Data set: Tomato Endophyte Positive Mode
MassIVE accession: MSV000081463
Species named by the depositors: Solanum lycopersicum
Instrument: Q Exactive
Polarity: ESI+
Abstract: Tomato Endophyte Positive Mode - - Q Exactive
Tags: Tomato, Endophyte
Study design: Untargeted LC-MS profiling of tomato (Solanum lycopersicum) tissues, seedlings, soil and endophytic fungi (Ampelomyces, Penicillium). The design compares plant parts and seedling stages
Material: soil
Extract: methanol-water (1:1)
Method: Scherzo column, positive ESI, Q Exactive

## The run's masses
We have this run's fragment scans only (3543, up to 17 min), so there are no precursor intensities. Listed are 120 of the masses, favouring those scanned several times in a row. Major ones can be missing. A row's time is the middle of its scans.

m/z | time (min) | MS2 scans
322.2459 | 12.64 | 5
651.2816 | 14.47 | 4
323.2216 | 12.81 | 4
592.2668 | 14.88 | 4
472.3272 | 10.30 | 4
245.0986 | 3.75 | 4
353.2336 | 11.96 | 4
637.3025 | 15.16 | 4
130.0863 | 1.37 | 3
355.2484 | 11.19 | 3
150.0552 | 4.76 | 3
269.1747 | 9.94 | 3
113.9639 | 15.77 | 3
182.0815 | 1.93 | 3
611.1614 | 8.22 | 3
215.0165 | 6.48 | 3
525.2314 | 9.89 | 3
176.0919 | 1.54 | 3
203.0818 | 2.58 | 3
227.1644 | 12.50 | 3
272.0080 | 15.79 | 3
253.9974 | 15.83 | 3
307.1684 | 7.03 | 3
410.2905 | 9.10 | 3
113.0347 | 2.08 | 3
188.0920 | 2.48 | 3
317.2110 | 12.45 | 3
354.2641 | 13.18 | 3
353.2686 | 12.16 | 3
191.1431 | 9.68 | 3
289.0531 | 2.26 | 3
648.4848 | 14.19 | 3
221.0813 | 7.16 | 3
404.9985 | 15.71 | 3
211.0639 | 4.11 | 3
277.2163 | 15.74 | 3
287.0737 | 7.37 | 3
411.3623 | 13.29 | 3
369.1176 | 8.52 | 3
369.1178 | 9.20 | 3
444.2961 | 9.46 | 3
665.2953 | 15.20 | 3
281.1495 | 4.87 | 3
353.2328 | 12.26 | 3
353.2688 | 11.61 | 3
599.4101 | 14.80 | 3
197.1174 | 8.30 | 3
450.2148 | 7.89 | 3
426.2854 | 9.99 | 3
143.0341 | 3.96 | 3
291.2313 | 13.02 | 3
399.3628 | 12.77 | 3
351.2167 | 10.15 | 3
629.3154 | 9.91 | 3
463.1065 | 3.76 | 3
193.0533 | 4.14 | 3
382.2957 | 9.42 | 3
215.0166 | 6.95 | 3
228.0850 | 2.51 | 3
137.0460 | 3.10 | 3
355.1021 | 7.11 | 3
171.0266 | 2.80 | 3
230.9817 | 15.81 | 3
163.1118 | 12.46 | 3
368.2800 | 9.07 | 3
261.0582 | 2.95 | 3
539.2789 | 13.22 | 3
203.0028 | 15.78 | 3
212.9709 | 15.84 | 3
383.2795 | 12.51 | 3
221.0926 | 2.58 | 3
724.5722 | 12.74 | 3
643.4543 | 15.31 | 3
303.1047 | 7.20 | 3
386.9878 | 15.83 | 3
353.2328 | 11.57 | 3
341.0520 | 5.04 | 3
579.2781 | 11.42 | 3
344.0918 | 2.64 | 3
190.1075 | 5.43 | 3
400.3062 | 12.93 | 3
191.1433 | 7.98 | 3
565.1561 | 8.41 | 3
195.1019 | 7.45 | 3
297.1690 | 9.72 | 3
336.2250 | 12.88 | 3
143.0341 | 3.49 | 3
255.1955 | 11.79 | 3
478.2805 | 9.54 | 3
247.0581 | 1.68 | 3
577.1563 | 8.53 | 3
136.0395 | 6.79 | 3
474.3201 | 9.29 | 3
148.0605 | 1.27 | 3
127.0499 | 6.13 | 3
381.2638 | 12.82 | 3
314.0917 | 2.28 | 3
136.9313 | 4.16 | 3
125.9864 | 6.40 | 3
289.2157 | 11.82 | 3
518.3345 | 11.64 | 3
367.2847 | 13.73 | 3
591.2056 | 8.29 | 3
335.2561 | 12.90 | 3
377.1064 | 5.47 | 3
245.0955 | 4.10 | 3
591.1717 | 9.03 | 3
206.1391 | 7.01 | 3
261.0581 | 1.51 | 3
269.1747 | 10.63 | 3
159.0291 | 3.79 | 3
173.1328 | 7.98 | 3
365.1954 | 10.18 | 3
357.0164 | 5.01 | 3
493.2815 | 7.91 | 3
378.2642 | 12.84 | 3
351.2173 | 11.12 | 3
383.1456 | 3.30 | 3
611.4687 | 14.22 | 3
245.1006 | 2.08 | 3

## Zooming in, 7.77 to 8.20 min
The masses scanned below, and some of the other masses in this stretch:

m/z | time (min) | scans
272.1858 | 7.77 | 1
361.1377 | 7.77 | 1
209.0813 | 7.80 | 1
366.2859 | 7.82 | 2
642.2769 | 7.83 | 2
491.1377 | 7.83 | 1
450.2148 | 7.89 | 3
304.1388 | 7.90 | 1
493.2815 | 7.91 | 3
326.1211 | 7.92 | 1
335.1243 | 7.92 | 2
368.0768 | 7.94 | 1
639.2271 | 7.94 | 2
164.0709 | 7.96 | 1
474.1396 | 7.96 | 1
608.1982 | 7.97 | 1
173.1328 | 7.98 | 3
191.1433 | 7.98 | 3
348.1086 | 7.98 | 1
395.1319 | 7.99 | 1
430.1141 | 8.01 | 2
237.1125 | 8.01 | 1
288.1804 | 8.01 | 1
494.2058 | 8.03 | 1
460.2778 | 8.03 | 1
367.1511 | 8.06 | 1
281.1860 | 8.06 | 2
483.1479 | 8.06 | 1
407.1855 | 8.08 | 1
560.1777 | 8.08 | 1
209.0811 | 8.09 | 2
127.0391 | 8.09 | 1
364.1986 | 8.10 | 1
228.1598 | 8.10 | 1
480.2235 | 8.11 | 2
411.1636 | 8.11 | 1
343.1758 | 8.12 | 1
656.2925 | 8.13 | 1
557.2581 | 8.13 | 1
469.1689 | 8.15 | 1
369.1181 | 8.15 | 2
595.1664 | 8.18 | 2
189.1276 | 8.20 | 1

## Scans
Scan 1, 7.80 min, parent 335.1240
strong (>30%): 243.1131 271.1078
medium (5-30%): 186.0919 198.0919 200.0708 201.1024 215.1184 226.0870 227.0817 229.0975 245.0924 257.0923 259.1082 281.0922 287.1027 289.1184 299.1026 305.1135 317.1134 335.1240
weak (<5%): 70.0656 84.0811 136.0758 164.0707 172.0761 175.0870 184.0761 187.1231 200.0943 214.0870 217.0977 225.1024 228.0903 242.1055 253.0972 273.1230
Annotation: Likely formula C16H18N2O6 ([M+H]+, ion C16H19N2O6+).
Peak assignments:
- 136.0758: C8H10NO+
- 175.0870: C10H11N2O+
- 184.0761: C12H10NO+
- 186.0919: C12H12NO+
- 187.1231: C12H15N2+
- 198.0919: C13H12NO+
- 200.0708: C12H10NO2+
- 201.1024: C12H13N2O+
- 215.1184: C13H15N2O+
- 217.0977: C12H13N2O2+
- 226.0870: C14H12NO2+
- 227.0817: C13H11N2O2+
- 229.0975: C13H13N2O2+
- 243.1131: C14H15N2O2+ (C2H4O4 lost)
- 245.0924: C13H13N2O3+ (C3H6O3 lost)
- 253.0972: C15H13N2O2+
- 257.0923: C14H13N2O3+ (C2H6O3 lost)
- 259.1082: C14H15N2O3+ (C2H4O3 lost)
- 271.1078: C15H15N2O3+ (CH2O2 + H2O lost)
- 273.1230: C15H17N2O3+ (CH2O3 lost)
- 281.0922: C16H13N2O3+ (3 H2O lost)
- 287.1027: C15H15N2O4+ (CH4O2 lost)
- 289.1184: C15H17N2O4+ (CH2O2 lost)
- 299.1026: C16H15N2O4+ (2 H2O lost)
- 305.1135: C15H17N2O5+ (CH2O lost)
- 317.1134: C16H17N2O5+ (H2O lost)
- 335.1240: precursor

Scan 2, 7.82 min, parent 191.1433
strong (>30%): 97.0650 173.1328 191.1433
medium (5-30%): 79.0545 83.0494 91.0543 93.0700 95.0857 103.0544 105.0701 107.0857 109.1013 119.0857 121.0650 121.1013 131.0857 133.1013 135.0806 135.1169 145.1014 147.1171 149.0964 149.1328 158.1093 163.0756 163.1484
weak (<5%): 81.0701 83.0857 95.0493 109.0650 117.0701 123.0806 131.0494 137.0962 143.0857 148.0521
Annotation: The ion is C13H19O+.
Peak assignments:
- 79.0545: C6H7+
- 81.0701: C6H9+
- 83.0494: C5H7O+
- 83.0857: C6H11+
- 91.0543: C7H7+
- 93.0700: C7H9+ (C6H10O lost)
- 95.0493: C6H7O+ (C7H12 lost)
- 95.0857: C7H11+ (C6H8O lost)
- 97.0650: C6H9O+ (C7H10 lost)
- 103.0544: C8H7+ (C5H12O lost)
- 105.0701: C8H9+ (C5H10O lost)
- 107.0857: C8H11+ (C5H8O lost)
- 109.0650: C7H9O+ (C6H10 lost)
- 109.1013: C8H13+ (C5H6O lost)
- 117.0701: C9H9+ (C4H10O lost)
- 119.0857: C9H11+ (C4H8O lost)
- 121.0650: C8H9O+ (C5H10 lost)
- 121.1013: C9H13+ (C4H6O lost)
- 123.0806: C8H11O+ (C5H8 lost)
- 131.0857: C10H11+ (C3H8O lost)
- 133.1013: C10H13+ (C3H6O lost)
- 135.0806: C9H11O+ (C4H8 lost)
- 135.1169: C10H15+ (C3H4O lost)
- 137.0962: C9H13O+ (C4H6 lost)
- 143.0857: C11H11+
- 145.1014: C11H13+ (C2H6O lost)
- 147.1171: C11H15+ (C2H4O lost)
- 149.0964: C10H13O+ (C3H6 lost)
- 149.1328: C11H17+ (C2H2O lost)
- 158.1093: C12H14+•
- 163.1484: C12H19+ (CO lost)
- 173.1328: C13H17+ (H2O lost)
- 191.1433: precursor

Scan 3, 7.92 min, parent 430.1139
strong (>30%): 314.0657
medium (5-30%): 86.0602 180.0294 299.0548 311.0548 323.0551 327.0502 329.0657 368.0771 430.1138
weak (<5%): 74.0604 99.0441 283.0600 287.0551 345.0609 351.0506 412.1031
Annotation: Likely formula C21H19NO9 ([M+H]+, ion C21H20NO9+).
Peak assignments:
- 86.0602: C4H8NO+
- 180.0294: C8H6NO4+
- 299.0548: C16H11O6+
- 311.0548: C17H11O6+
- 314.0657: C16H12NO6+
- 323.0551: C18H11O6+
- 327.0502: C17H11O7+
- 329.0657: C17H13O7+
- 368.0771: C19H14NO7+ (C2H6O2 lost)
- 430.1138: precursor

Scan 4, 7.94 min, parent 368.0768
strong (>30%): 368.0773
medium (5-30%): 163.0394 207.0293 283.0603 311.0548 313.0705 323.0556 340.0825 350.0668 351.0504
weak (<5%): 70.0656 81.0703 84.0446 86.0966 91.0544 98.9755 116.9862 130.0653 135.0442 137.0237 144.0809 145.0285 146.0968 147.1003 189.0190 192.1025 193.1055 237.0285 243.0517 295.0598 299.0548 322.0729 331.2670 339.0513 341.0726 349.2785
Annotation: The ion is C19H14NO7+.
Peak assignments:
- 84.0446: C4H6NO+
- 91.0544: C7H7+
- 130.0653: C9H8N+
- 135.0442: C8H7O2+
- 137.0237: C7H5O3+
- 145.0285: C9H5O2+
- 163.0394: C9H7O3+
- 207.0293: C10H7O5+
- 283.0603: C16H11O5+ (C3H3NO2 lost)
- 295.0598: C17H11O5+ (C2H3NO2 lost)
- 299.0548: C16H11O6+ (C3H3NO lost)
- 311.0548: C17H11O6+ (C2H3NO lost)
- 313.0705: C17H13O6+ (C2HNO lost)
- 322.0729: C18H12NO5+ (CH2O2 lost)
- 323.0556: C18H11O6+ (CH3NO lost)
- 339.0513: C18H11O7+ (CH3N lost)
- 340.0825: C18H14NO6+ (CO lost)
- 350.0668: C19H12NO6+ (H2O lost)
- 351.0504: C19H11O7+ (NH3 lost)
- 368.0773: precursor

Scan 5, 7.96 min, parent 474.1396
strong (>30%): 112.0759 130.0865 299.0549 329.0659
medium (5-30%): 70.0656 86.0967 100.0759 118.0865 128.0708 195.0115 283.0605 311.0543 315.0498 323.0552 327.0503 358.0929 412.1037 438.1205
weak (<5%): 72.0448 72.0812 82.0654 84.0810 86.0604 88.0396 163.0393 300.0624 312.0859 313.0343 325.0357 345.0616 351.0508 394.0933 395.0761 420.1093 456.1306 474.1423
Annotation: The ion is C23H24NO10+.
Peak assignments:
- 70.0656: C4H8N+
- 72.0448: C3H6NO+
- 86.0967: C5H12N+
- 100.0759: C5H10NO+
- 112.0759: C6H10NO+
- 118.0865: C5H12NO2+
- 128.0708: C6H10NO2+
- 130.0865: C6H12NO2+
- 283.0605: C16H11O5+
- 299.0549: C16H11O6+
- 311.0543: C17H11O6+
- 313.0343: C16H9O7+
- 315.0498: C16H11O7+
- 323.0552: C18H11O6+
- 327.0503: C17H11O7+
- 329.0659: C17H13O7+
- 358.0929: C18H16NO7+
- 394.0933: C21H16NO7+
- 412.1037: C21H18NO8+ (C2H6O2 lost)
- 438.1205: C23H20NO8+ (2 H2O lost)
- 474.1423: precursor

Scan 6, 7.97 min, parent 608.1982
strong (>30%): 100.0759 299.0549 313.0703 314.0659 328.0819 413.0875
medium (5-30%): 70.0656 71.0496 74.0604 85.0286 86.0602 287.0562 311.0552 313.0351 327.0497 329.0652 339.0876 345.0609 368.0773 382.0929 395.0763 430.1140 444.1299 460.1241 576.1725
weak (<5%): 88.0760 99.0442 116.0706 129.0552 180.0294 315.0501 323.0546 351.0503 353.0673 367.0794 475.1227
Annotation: Likely formula C28H33NO14 ([M+H]+, ion C28H34NO14+).
Peak assignments:
- 70.0656: C4H8N+
- 71.0496: C4H7O+
- 74.0604: C3H8NO+
- 85.0286: C4H5O2+
- 86.0602: C4H8NO+
- 100.0759: C5H10NO+
- 116.0706: C5H10NO2+
- 287.0562: C15H11O6+
- 299.0549: C16H11O6+
- 311.0552: C17H11O6+
- 313.0351: C16H9O7+
- 313.0703: C17H13O6+
- 314.0659: C16H12NO6+
- 327.0497: C17H11O7+
- 328.0819: C17H14NO6+
- 329.0652: C17H13O7+
- 339.0876: C19H15O6+
- 345.0609: C17H13O8+
- 368.0773: C19H14NO7+
- 382.0929: C20H16NO7+
- 413.0875: C21H17O9+
- 430.1140: C21H20NO9+
- 444.1299: C22H22NO9+
- 460.1241: C22H22NO10+
- 475.1227: C23H23O11+
- 576.1725: C27H30NO13+ (CH4O lost)

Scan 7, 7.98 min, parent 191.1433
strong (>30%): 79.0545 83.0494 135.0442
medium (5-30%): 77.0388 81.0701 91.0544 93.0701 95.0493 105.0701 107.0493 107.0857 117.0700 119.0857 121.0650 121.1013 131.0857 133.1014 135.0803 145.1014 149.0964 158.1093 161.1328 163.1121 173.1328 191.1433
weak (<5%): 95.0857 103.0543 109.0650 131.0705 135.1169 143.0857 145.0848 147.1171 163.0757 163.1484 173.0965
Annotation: The ion is C13H19O+.
Peak assignments:
- 77.0388: C6H5+
- 79.0545: C6H7+
- 81.0701: C6H9+
- 83.0494: C5H7O+
- 91.0544: C7H7+
- 93.0701: C7H9+ (C6H10O lost)
- 95.0493: C6H7O+ (C7H12 lost)
- 103.0543: C8H7+ (C5H12O lost)
- 105.0701: C8H9+ (C5H10O lost)
- 107.0493: C7H7O+ (C6H12 lost)
- 107.0857: C8H11+ (C5H8O lost)
- 117.0700: C9H9+ (C4H10O lost)
- 119.0857: C9H11+ (C4H8O lost)
- 121.0650: C8H9O+ (C5H10 lost)
- 121.1013: C9H13+ (C4H6O lost)
- 131.0857: C10H11+ (C3H8O lost)
- 133.1014: C10H13+ (C3H6O lost)
- 135.0803: C9H11O+ (C4H8 lost)
- 143.0857: C11H11+
- 145.1014: C11H13+ (C2H6O lost)
- 147.1171: C11H15+ (C2H4O lost)
- 149.0964: C10H13O+ (C3H6 lost)
- 161.1328: C12H17+ (CH2O lost)
- 163.1121: C11H15O+ (C2H4 lost)
- 173.1328: C13H17+ (H2O lost)
- 191.1433: precursor

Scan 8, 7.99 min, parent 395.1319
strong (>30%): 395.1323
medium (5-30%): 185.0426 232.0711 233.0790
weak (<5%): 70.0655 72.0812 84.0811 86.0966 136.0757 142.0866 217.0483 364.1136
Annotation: [M+Na]+, C17H24O9, COc1cc(C=CCO)cc(OC)c1OC1OC(CO)C(O)C(O)C1O, Syringin [level 2] Stereochemistry is not determined. Compound class: Organic oxygen compounds / Organooxygen compounds.
Peak assignments:
- 185.0426: C6H10NaO5+
- 217.0483: C10H10NaO4+
- 232.0711: C11H13NaO4+•
- 233.0790: C11H14NaO4+
- 364.1136: C16H21NaO8+•
- 395.1323: precursor

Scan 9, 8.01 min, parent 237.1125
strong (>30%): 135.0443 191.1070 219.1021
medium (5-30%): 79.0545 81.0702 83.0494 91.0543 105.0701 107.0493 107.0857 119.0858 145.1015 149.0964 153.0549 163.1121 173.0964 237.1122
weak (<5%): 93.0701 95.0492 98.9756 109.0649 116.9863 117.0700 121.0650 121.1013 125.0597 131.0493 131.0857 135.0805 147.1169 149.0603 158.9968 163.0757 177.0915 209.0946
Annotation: Level 3: related to the [M+H]+ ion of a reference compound, CC(C(=O)O)=C1CCC2(C)CCC(=O)C(C)C2C1=O, with -C2H4 (-28.0313 Da). Ion C13H17O4+, neutral C13H16O4. The link is tentative.
Peak assignments:
- 79.0545: C6H7+
- 81.0702: C6H9+
- 83.0494: C5H7O+
- 91.0543: C7H7+
- 93.0701: C7H9+
- 95.0492: C6H7O+
- 105.0701: C8H9+
- 107.0493: C7H7O+
- 107.0857: C8H11+
- 109.0649: C7H9O+
- 117.0700: C9H9+
- 119.0858: C9H11+
- 121.0650: C8H9O+
- 121.1013: C9H13+
- 131.0493: C9H7O+
- 131.0857: C10H11+
- 135.0805: C9H11O+
- 145.1015: C11H13+ (C2H4O4 lost)
- 147.1169: C11H15+ (C2H2O4 lost)
- 149.0603: C9H9O2+ (C4H8O2 lost)
- 149.0964: C10H13O+ (C3H4O3 lost)
- 163.0757: C10H11O2+ (C3H6O2 lost)
- 163.1121: C11H15O+ (C2H2O3 lost)
- 173.0964: C12H13O+ (CH2O2 + H2O lost)
- 177.0915: C11H13O2+ (C2H4O2 lost)
- 191.1070: C12H15O2+ (CH2O2 lost)
- 219.1021: C13H15O3+ (H2O lost)
- 237.1122: precursor

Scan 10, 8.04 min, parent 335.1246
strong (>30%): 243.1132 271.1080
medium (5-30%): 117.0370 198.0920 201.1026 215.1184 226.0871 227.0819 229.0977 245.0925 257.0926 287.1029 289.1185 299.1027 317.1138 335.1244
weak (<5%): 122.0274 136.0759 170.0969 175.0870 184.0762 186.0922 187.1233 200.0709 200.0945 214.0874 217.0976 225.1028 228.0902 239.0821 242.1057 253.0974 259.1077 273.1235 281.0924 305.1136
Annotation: Likely formula C16H18N2O6 ([M+H]+, ion C16H19N2O6+).
Peak assignments:
- 136.0759: C8H10NO+
- 175.0870: C10H11N2O+
- 186.0922: C12H12NO+
- 198.0920: C13H12NO+
- 200.0709: C12H10NO2+
- 201.1026: C12H13N2O+
- 215.1184: C13H15N2O+
- 226.0871: C14H12NO2+
- 227.0819: C13H11N2O2+
- 229.0977: C13H13N2O2+
- 243.1132: C14H15N2O2+ (C2H4O4 lost)
- 245.0925: C13H13N2O3+ (C3H6O3 lost)
- 253.0974: C15H13N2O2+
- 257.0926: C14H13N2O3+ (C2H6O3 lost)
- 259.1077: C14H15N2O3+ (C2H4O3 lost)
- 271.1080: C15H15N2O3+ (CH2O2 + H2O lost)
- 273.1235: C15H17N2O3+ (CH2O3 lost)
- 281.0924: C16H13N2O3+ (3 H2O lost)
- 287.1029: C15H15N2O4+ (CH4O2 lost)
- 289.1185: C15H17N2O4+ (CH2O2 lost)
- 299.1027: C16H15N2O4+ (2 H2O lost)
- 305.1136: C15H17N2O5+ (CH2O lost)
- 317.1138: C16H17N2O5+ (H2O lost)
- 335.1244: precursor

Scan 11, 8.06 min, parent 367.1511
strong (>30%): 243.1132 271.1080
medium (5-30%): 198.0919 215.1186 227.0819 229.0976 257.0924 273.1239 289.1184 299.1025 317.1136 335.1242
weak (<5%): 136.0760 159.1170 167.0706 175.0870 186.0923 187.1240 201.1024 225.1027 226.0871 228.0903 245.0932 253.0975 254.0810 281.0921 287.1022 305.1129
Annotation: Likely formula C17H22N2O7 ([M+H]+, ion C17H23N2O7+).
Peak assignments:
- 198.0919: C13H12NO+
- 215.1186: C13H15N2O+
- 226.0871: C14H12NO2+
- 229.0976: C13H13N2O2+
- 243.1132: C14H15N2O2+
- 257.0924: C14H13N2O3+
- 271.1080: C15H15N2O3+
- 273.1239: C15H17N2O3+ (C2H6O4 lost)
- 287.1022: C15H15N2O4+
- 289.1184: C15H17N2O4+ (C2H6O3 lost)
- 299.1025: C16H15N2O4+
- 317.1136: C16H17N2O5+
- 335.1242: C16H19N2O6+ (CH4O lost)

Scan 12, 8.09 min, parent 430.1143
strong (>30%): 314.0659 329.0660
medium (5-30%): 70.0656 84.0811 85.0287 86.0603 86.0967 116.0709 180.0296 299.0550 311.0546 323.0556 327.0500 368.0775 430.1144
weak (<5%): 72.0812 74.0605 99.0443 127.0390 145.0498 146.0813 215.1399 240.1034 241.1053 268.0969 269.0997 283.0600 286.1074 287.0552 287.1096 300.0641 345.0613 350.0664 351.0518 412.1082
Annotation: Best ion formula, uncertain: C21H20NO9+.
Peak assignments:
- 70.0656: C4H8N+
- 84.0811: C5H10N+
- 85.0287: C4H5O2+
- 86.0603: C4H8NO+
- 86.0967: C5H12N+
- 116.0709: C5H10NO2+
- 146.0813: C6H12NO3+
- 180.0296: C8H6NO4+
- 268.0969: C16H14NO3+
- 299.0550: C16H11O6+
- 311.0546: C17H11O6+
- 314.0659: C16H12NO6+
- 323.0556: C18H11O6+
- 327.0500: C17H11O7+
- 329.0660: C17H13O7+
- 368.0775: C19H14NO7+ (C2H6O2 lost)
- 430.1144: precursor

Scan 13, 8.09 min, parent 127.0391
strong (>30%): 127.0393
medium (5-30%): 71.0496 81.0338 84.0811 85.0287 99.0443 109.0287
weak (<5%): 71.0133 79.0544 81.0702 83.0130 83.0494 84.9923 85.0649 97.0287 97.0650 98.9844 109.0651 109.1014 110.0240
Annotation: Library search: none. Formula: undetermined. Losses from the precursor: H2O to 109.0287, CO to 99.0443, C2H2O to 85.0287, CH2O2 to 81.0338. By mass alone: 109.0287 C6H5O2+, 99.0443 C5H7O2+, 97.0287 C5H5O2+, 85.0287 C4H5O2+, 83.0494 C5H7O+, 83.0130 C4H3O2+, 81.0338 C5H5O+, 79.0544 C6H7+, 71.0496 C4H7O+, 71.0133 C3H3O2+.

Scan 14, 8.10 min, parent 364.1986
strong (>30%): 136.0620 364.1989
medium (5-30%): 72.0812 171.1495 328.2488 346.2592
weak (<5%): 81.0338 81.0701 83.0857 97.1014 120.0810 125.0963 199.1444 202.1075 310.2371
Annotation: Likely formula C17H25N5O4 ([M+H]+, ion C17H26N5O4+).
Peak assignments:
- 72.0812: C4H10N+
- 120.0810: C8H10N+
- 136.0620: C5H6N5+
- 171.1495: C9H19N2O+
- 364.1989: precursor

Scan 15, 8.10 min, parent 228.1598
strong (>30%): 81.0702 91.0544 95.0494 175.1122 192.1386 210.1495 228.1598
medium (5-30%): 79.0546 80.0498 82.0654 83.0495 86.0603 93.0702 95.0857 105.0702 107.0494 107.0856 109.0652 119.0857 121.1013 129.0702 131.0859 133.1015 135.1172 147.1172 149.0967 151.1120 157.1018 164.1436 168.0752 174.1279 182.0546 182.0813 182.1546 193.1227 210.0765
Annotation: The ion is C12H22NO3+.
Peak assignments:
- 79.0546: C6H7+
- 80.0498: C5H6N+
- 81.0702: C6H9+
- 82.0654: C5H8N+
- 83.0495: C5H7O+
- 86.0603: C4H8NO+
- 91.0544: C7H7+
- 93.0702: C7H9+
- 95.0494: C6H7O+
- 95.0857: C7H11+
- 105.0702: C8H9+
- 107.0494: C7H7O+
- 107.0856: C8H11+
- 109.0652: C7H9O+
- 119.0857: C9H11+
- 121.1013: C9H13+
- 129.0702: C10H9+
- 131.0859: C10H11+
- 133.1015: C10H13+
- 135.1172: C10H15+ (C2H7NO3 lost)
- 147.1172: C11H15+
- 149.0967: C10H13O+
- 151.1120: C10H15O+ (C2H7NO2 lost)
- 157.1018: C12H13+
- 164.1436: C11H18N+ (CH2O2 + H2O lost)
- 174.1279: C12H16N+ (3 H2O lost)
- 175.1122: C12H15O+ (2 H2O + NH3 lost)
- 182.1546: C11H20NO+ (CH2O2 lost)
- 192.1386: C12H18NO+ (2 H2O lost)
- 193.1227: C12H17O2+ (H2O + NH3 lost)
- 210.1495: C12H20NO2+ (H2O lost)
- 228.1598: precursor

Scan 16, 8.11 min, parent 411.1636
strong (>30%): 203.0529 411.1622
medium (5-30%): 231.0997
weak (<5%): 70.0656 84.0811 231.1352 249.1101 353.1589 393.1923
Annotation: Likely formula C18H28O9 ([M+Na]+, ion C18H28NaO9+).
Peak assignments:
- 203.0529: C6H12NaO6+
- 231.0997: C12H16NaO3+
- 231.1352: C13H20NaO2+
- 411.1622: precursor
Chance of each structure for C18H28O9 [M+Na]+:
- 10% beta-Glucopyranosyl-11-hydroxyjasmonic acid, CC(C=CCC1C(=O)CCC1CC(=O)O)OC1OC(CO)C(O)C(O)C1O
- 8% CC=CC(CC1C(=O)CCC1CC(=O)O)OC1OC(CO)C(O)C(O)C1O
- 82% something else

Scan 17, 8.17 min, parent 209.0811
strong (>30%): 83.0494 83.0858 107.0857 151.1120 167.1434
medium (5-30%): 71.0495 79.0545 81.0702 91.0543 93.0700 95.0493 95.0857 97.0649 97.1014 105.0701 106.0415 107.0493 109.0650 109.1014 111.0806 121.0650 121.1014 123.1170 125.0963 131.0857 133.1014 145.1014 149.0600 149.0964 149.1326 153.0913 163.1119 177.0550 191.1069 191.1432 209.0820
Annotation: The ion is C11H13O4+.
Peak assignments:
- 71.0495: C4H7O+
- 79.0545: C6H7+
- 81.0702: C6H9+
- 83.0494: C5H7O+
- 91.0543: C7H7+
- 93.0700: C7H9+
- 95.0493: C6H7O+
- 95.0857: C7H11+
- 97.0649: C6H9O+
- 105.0701: C8H9+
- 106.0415: C7H6O+•
- 107.0493: C7H7O+
- 107.0857: C8H11+
- 109.0650: C7H9O+
- 109.1014: C8H13+ (C3O4 lost)
- 111.0806: C7H11O+ (C4H2O3 lost)
- 121.0650: C8H9O+ (C3H4O3 lost)
- 121.1014: C9H13+ (C2O4 lost)
- 125.0963: C8H13O+ (C3O3 lost)
- 131.0857: C10H11+ (CH2O4 lost)
- 149.0600: C9H9O2+ (C2H4O2 lost)
- 153.0913: C9H13O2+ (C2O2 lost)
- 177.0550: C10H9O3+ (CH4O lost)
- 209.0820: precursor

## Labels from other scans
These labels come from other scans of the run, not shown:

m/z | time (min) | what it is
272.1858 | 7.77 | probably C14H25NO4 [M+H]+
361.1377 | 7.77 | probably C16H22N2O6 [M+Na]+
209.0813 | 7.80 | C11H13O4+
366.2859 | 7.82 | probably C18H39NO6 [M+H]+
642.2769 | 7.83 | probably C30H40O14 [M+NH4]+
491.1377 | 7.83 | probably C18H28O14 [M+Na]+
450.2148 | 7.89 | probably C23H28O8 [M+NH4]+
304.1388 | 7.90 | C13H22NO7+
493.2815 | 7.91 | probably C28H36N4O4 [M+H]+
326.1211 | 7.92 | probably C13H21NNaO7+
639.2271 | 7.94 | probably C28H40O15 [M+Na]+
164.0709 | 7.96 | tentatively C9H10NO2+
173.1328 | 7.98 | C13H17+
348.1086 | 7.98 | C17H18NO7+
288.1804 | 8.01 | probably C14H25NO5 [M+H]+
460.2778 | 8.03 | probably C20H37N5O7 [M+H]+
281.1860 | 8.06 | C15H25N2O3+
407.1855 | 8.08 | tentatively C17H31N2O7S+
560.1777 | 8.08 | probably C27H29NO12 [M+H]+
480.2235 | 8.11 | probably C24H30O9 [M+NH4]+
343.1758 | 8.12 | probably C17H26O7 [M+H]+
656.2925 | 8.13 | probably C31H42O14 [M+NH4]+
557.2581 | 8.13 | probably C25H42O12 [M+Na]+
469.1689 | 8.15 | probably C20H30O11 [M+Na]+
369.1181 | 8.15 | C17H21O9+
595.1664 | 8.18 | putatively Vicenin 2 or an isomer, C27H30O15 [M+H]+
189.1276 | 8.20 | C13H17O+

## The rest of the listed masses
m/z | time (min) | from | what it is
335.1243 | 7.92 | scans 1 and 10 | probably C16H18N2O6 [M+H]+
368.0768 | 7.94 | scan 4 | C19H14NO7+
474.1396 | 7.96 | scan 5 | C23H24NO10+
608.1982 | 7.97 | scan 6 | probably C28H33NO14 [M+H]+
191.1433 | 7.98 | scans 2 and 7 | C13H19O+
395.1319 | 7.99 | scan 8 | putatively Syringin or an isomer, C17H24O9 [M+Na]+
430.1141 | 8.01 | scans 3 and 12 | probably C21H19NO9 [M+H]+
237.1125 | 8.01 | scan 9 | probably C13H16O4 [M+H]+
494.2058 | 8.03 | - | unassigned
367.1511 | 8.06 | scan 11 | probably C17H22N2O7 [M+H]+
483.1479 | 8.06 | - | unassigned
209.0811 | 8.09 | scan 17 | C11H13O4+
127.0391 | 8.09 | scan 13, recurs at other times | unassigned (perhaps background, or a peak's tail)
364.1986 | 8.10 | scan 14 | probably C17H25N5O4 [M+H]+
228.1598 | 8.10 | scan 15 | C12H22NO3+
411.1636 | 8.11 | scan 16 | probably C18H28O9 [M+Na]+